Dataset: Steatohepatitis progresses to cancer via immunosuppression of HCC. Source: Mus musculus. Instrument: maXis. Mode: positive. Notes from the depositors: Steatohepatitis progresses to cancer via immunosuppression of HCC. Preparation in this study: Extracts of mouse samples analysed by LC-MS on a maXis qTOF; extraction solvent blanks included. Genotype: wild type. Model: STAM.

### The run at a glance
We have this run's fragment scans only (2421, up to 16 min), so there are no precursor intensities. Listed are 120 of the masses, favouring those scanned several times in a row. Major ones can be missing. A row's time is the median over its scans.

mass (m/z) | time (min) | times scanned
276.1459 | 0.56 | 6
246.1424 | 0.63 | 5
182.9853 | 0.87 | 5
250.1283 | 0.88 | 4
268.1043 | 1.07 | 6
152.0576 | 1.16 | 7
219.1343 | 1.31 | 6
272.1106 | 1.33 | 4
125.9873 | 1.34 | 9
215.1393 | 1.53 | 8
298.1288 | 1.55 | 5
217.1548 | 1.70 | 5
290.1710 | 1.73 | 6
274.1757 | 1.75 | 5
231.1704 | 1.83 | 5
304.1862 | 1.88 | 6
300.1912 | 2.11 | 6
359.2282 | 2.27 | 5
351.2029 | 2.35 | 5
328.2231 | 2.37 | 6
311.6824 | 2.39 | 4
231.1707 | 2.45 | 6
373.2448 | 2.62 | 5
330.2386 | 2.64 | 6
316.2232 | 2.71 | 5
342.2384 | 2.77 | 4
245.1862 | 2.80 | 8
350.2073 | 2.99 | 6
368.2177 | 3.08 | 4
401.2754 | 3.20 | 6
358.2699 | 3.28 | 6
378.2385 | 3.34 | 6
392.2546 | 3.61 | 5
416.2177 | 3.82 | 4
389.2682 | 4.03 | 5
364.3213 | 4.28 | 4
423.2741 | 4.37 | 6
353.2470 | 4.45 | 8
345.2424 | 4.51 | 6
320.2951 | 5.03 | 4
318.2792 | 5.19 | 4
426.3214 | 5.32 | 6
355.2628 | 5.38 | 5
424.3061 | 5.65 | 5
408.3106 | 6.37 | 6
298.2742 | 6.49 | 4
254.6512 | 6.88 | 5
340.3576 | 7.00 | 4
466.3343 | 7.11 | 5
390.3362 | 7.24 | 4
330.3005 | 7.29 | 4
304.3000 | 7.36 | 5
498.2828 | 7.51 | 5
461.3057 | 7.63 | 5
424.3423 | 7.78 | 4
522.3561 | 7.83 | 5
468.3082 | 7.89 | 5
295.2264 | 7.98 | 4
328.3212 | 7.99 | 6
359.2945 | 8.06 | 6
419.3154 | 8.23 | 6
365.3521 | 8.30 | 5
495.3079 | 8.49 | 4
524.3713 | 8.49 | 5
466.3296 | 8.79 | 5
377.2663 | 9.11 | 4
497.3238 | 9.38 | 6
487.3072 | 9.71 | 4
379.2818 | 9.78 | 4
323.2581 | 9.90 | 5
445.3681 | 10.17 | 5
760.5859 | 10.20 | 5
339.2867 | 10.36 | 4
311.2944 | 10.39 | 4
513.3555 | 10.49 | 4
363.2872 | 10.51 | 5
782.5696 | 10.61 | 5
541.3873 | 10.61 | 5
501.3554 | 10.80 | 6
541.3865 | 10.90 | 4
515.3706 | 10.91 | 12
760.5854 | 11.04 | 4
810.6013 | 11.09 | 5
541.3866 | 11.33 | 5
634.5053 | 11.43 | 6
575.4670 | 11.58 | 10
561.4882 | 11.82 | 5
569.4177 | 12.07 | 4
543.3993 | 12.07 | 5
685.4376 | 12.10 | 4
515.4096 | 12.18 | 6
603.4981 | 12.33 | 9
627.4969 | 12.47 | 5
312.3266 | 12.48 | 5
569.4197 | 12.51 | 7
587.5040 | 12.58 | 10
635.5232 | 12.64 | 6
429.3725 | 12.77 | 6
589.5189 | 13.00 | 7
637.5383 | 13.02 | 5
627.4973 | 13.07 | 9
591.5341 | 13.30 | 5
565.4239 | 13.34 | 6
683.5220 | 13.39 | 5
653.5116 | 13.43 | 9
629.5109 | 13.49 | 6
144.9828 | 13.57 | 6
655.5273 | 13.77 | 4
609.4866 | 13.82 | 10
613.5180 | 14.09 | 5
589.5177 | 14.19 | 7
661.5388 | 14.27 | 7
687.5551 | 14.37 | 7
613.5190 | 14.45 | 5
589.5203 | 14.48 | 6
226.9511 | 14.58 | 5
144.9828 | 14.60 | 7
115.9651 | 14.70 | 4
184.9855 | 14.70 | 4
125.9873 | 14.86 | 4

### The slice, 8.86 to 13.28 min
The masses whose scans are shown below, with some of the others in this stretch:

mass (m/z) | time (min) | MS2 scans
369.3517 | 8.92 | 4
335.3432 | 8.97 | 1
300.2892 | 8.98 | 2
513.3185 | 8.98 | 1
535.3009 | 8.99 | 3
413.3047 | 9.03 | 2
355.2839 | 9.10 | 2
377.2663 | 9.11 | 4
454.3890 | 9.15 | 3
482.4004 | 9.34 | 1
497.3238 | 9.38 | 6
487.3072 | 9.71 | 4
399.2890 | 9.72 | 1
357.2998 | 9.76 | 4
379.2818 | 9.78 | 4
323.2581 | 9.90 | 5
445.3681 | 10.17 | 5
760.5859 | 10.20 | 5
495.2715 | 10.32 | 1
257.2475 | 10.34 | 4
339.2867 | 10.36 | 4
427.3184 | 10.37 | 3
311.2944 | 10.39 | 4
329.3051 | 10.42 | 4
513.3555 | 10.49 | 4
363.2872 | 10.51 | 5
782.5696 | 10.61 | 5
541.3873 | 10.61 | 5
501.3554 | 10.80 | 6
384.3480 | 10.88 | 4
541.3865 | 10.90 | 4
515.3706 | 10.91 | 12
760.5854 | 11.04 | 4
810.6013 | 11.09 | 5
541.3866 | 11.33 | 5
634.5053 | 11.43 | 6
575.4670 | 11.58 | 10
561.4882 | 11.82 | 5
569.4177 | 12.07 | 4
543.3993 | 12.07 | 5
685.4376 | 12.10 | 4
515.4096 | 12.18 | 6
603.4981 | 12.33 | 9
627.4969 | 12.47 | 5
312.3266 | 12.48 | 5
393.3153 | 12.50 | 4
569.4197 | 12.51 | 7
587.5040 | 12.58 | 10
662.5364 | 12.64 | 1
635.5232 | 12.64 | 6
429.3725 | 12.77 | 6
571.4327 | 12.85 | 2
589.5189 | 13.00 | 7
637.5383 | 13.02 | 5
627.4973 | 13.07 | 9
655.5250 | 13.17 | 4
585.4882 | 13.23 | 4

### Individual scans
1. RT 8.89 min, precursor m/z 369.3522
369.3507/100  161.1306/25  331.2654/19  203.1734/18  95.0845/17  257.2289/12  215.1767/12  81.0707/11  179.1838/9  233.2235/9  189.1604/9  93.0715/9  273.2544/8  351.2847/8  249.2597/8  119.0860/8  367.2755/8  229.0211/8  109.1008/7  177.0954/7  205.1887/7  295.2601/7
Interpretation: The ion is C27H45+. This scan alone may not settle the call.

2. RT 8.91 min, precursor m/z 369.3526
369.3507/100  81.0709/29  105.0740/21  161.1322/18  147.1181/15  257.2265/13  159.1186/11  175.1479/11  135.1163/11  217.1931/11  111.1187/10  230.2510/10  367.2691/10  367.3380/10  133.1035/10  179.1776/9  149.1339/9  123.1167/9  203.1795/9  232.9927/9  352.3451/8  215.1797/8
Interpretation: Ion formula probably C27H45+.

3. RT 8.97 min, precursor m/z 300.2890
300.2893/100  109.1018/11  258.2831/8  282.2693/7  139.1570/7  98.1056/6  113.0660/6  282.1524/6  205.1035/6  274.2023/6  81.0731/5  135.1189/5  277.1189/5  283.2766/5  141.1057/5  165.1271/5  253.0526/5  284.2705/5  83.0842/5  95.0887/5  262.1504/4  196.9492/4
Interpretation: Ion formula probably C18H38NO2+.

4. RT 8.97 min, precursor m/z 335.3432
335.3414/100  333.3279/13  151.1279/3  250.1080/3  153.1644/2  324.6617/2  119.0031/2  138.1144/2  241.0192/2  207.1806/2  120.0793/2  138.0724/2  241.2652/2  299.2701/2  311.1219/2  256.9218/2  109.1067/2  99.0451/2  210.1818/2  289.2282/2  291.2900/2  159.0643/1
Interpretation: By mass alone: 153.1644 C11H21+, 99.0451 C5H7O2+. Formula: undetermined. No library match.

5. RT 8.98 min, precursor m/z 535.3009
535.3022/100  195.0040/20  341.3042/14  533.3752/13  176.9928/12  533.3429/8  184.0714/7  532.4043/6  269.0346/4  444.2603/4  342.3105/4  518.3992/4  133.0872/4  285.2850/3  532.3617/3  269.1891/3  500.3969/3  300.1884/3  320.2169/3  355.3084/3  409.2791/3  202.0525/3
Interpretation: By mass alone: 133.0872 C6H13O3+. Possible markers: 133.0872 (polyethylene glycol unit). Formula: undetermined. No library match.

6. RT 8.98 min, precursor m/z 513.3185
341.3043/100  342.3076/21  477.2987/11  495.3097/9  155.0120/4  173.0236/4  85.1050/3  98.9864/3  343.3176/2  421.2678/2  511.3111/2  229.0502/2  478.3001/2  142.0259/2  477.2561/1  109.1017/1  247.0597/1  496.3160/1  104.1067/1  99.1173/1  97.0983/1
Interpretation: Likely the lipid LPG 18:0 (C24H49O9P, [M+H]+).
Assigned peaks: 341.3043: C21H41O3+; 477.2987: C24H46O7P+; 495.3097: C24H48O8P+

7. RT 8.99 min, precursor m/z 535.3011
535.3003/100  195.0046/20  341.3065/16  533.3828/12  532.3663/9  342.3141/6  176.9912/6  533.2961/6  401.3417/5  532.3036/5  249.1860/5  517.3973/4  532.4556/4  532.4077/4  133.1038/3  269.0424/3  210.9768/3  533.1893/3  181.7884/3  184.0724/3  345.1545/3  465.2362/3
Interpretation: Elutes with scan 6, and together they fit one molecule, C24H49O9P, as [M+H]+ there and [M+Na]+ here. That would make the ion C24H49NaO9P+.

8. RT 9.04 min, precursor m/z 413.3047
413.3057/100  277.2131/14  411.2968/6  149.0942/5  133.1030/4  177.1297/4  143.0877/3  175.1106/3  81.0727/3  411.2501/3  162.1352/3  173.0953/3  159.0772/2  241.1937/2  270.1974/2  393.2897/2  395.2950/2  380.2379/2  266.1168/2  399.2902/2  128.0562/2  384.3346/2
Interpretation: Ion formula probably C27H41O3+.

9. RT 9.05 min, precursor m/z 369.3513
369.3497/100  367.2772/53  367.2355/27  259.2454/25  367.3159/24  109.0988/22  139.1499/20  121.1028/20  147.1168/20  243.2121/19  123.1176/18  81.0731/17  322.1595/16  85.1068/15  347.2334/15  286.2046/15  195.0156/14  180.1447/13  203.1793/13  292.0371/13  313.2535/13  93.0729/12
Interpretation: By mass alone: 147.1168 C11H15+, 123.1176 C9H15+. Formula: undetermined. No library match.

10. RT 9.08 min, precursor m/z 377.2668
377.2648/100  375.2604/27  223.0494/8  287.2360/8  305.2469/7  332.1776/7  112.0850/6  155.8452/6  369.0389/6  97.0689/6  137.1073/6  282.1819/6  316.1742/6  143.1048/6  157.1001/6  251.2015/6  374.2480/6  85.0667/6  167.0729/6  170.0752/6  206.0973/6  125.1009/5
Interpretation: By mass alone: 137.1073 C8H13N2+. Formula: undetermined. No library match.

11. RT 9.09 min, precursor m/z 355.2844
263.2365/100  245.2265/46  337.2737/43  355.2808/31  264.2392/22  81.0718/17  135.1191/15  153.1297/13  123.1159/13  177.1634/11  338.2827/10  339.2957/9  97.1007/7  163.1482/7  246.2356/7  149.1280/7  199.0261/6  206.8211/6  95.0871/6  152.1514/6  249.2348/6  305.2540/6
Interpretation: Likely the lipid MG 18:2 (C21H38O4, [M+H]+).
Assigned peaks: 97.1007: C7H13+; 163.1482: C12H19+; 177.1634: C13H21+; 245.2265: C18H29+; 263.2365: C18H31O+; 337.2737: C21H37O3+

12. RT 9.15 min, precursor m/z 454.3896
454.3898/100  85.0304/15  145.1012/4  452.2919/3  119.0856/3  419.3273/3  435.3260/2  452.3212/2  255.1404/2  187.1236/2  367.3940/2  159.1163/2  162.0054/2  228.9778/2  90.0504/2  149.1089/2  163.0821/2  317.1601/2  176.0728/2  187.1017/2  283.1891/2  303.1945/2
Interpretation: The ion is C27H52NO4+. This scan alone may not settle the call.

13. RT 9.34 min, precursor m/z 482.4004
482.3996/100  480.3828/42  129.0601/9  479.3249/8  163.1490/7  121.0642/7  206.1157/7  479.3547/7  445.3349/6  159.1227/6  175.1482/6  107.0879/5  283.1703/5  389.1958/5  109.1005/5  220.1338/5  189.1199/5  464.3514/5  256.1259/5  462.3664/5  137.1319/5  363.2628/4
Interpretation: By mass alone: 163.1490 C12H19+. Tentative formulas, best first: C32H52NO2+, score 0.33. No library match.

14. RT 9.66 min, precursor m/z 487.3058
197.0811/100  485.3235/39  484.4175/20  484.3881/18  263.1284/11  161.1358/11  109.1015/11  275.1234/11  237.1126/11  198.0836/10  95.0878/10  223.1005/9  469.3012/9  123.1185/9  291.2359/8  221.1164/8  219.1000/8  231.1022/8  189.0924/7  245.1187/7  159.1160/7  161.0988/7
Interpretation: The ion is C29H43O6+.
Assigned peaks: 109.1015: C8H13+; 189.0924: C12H13O2+; 197.0811: C10H13O4+; 231.1022: C14H15O3+; 237.1126: C13H17O4+; 245.1187: C15H17O3+; 263.1284: C15H19O4+

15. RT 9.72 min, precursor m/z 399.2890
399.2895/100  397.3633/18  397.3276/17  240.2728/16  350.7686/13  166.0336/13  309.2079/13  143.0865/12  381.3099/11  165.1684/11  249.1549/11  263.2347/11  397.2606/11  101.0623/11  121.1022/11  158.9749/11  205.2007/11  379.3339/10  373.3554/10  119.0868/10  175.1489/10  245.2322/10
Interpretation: Ion formula probably C26H39O3+.

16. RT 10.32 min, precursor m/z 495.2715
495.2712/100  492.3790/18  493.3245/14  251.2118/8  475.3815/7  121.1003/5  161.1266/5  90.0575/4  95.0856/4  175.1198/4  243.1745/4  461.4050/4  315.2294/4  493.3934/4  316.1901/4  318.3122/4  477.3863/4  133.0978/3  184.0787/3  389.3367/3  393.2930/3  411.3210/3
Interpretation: Ion formula probably C28H40NaO6+.

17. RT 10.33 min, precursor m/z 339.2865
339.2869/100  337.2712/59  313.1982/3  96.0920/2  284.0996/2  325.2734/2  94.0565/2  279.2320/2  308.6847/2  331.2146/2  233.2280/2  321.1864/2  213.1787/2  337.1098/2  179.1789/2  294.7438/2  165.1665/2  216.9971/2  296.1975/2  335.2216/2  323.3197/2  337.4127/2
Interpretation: Ion formula probably C19H40NaO3+. Another ion of the same compound would help confirm this.

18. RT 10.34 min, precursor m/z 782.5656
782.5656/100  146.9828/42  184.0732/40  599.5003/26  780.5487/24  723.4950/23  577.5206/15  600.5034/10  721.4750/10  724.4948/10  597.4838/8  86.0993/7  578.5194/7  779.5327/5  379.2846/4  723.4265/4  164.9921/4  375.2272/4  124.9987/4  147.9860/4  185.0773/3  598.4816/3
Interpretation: Ion formula probably C42H82NNaO8P+.
Assigned peaks: 146.9828: C2H5NaO4P+; 164.9921: C2H7NaO5P+; 375.2272: C17H37NaO5P+; 723.4950: C39H73NaO8P+; 724.4948: C38H72NNaO8P+; 782.5656: C42H82NNaO8P+ (precursor)

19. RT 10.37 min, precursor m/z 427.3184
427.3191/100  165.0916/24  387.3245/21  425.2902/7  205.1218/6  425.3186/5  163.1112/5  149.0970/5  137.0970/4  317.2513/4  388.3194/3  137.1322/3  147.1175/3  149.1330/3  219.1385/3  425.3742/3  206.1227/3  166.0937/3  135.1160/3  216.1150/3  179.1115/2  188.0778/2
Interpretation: By mass alone: 149.1330 C11H17+, 149.0970 C10H13O+, 147.1175 C11H15+, 137.1322 C10H17+, 137.0970 C9H13O+. Formula: undetermined. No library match.

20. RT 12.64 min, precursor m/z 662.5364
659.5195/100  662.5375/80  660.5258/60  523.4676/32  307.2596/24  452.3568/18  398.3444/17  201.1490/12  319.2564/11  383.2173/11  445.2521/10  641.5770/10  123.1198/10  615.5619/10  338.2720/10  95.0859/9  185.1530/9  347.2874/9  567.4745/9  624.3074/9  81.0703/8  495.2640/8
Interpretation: Ion formula probably C40H72NO6+. This scan alone may not settle the call.

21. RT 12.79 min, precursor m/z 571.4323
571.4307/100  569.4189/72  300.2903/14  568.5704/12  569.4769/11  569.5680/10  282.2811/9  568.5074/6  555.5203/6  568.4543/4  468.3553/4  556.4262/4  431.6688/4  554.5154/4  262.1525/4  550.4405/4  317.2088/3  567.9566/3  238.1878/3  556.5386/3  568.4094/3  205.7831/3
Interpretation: Tentative formulas, best first: C31H59N2O7+, score 0.11. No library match.

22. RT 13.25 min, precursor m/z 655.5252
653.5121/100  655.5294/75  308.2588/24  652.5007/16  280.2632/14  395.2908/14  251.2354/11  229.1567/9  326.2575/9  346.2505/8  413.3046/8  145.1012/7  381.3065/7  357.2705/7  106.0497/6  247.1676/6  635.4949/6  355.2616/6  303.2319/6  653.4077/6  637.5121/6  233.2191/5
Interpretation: Likely formula C37H70N2O7 ([M+H]+, ion C37H71N2O7+).

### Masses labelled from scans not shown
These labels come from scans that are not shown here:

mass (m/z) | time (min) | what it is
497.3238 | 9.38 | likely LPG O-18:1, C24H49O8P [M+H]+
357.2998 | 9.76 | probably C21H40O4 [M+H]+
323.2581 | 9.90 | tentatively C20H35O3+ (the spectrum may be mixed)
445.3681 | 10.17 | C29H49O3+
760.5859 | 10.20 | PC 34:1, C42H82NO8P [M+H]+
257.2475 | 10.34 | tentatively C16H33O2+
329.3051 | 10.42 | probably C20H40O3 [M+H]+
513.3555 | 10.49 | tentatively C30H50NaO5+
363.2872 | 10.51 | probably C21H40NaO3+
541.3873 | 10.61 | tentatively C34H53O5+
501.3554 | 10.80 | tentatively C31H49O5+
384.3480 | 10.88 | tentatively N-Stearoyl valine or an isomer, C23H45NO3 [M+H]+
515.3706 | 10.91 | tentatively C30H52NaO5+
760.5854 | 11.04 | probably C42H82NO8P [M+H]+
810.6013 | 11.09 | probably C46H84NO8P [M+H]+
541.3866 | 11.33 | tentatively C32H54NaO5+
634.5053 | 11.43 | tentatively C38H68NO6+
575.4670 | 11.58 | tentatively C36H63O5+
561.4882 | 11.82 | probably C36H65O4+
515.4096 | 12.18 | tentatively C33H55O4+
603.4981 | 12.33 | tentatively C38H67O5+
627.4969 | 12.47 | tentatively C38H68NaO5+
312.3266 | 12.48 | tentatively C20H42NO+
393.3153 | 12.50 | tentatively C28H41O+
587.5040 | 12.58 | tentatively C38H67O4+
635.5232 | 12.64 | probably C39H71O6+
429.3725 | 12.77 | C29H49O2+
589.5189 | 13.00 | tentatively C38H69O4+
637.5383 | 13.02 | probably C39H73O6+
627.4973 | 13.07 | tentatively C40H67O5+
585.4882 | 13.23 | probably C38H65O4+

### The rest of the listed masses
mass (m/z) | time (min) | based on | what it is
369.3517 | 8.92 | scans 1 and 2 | probably C27H45+
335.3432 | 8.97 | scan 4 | no label
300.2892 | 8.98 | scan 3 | tentatively C18H38NO2+
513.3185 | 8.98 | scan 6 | likely LPG 18:0, C24H49O9P [M+H]+
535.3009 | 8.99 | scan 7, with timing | probably [M+Na]+ of the molecule that gives 513.3185 (likely LPG 18:0)
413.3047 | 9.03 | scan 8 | tentatively C27H41O3+
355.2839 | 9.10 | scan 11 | likely MG 18:2, C21H38O4 [M+H]+
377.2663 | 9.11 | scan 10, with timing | probably [M+Na]+ of the molecule that gives 355.2839 (likely MG 18:2)
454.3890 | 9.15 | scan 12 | probably C27H52NO4+
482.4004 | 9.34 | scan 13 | no label
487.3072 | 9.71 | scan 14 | C29H43O6+
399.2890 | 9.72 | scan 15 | tentatively C26H39O3+
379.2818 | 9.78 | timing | probably [M+Na]+ of the molecule that gives 357.2998 (C21H40O4)
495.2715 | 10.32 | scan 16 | tentatively C28H40NaO6+
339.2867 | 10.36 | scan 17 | tentatively C19H40NaO3+
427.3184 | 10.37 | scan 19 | no label
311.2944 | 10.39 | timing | probably [M+H-H2O]+ of the molecule that gives 329.3051 (C20H40O3)
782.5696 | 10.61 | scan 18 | tentatively C42H82NNaO8P+
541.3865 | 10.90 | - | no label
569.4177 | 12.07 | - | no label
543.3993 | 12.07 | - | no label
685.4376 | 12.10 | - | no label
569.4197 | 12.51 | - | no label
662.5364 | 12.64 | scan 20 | tentatively C40H72NO6+
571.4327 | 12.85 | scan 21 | no label
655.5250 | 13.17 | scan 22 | probably C37H70N2O7 [M+H]+

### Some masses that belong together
- At 8.98 min, 2 masses probably come from one molecule, likely LPG 18:0 (C24H49O9P): 513.3185 [M+H]+ and 535.3009 [M+Na]+.
- At 9.10 min, 2 masses probably come from one molecule, likely MG 18:2 (C21H38O4): 355.2839 [M+H]+ and 377.2663 [M+Na]+.
- At 9.76 min, 2 masses probably come from one molecule, C21H40O4: 357.2998 [M+H]+ and 379.2818 [M+Na]+.
- At 10.42 min, 2 masses probably come from one molecule, C20H40O3: 329.3051 [M+H]+ and 311.2944 [M+H-H2O]+.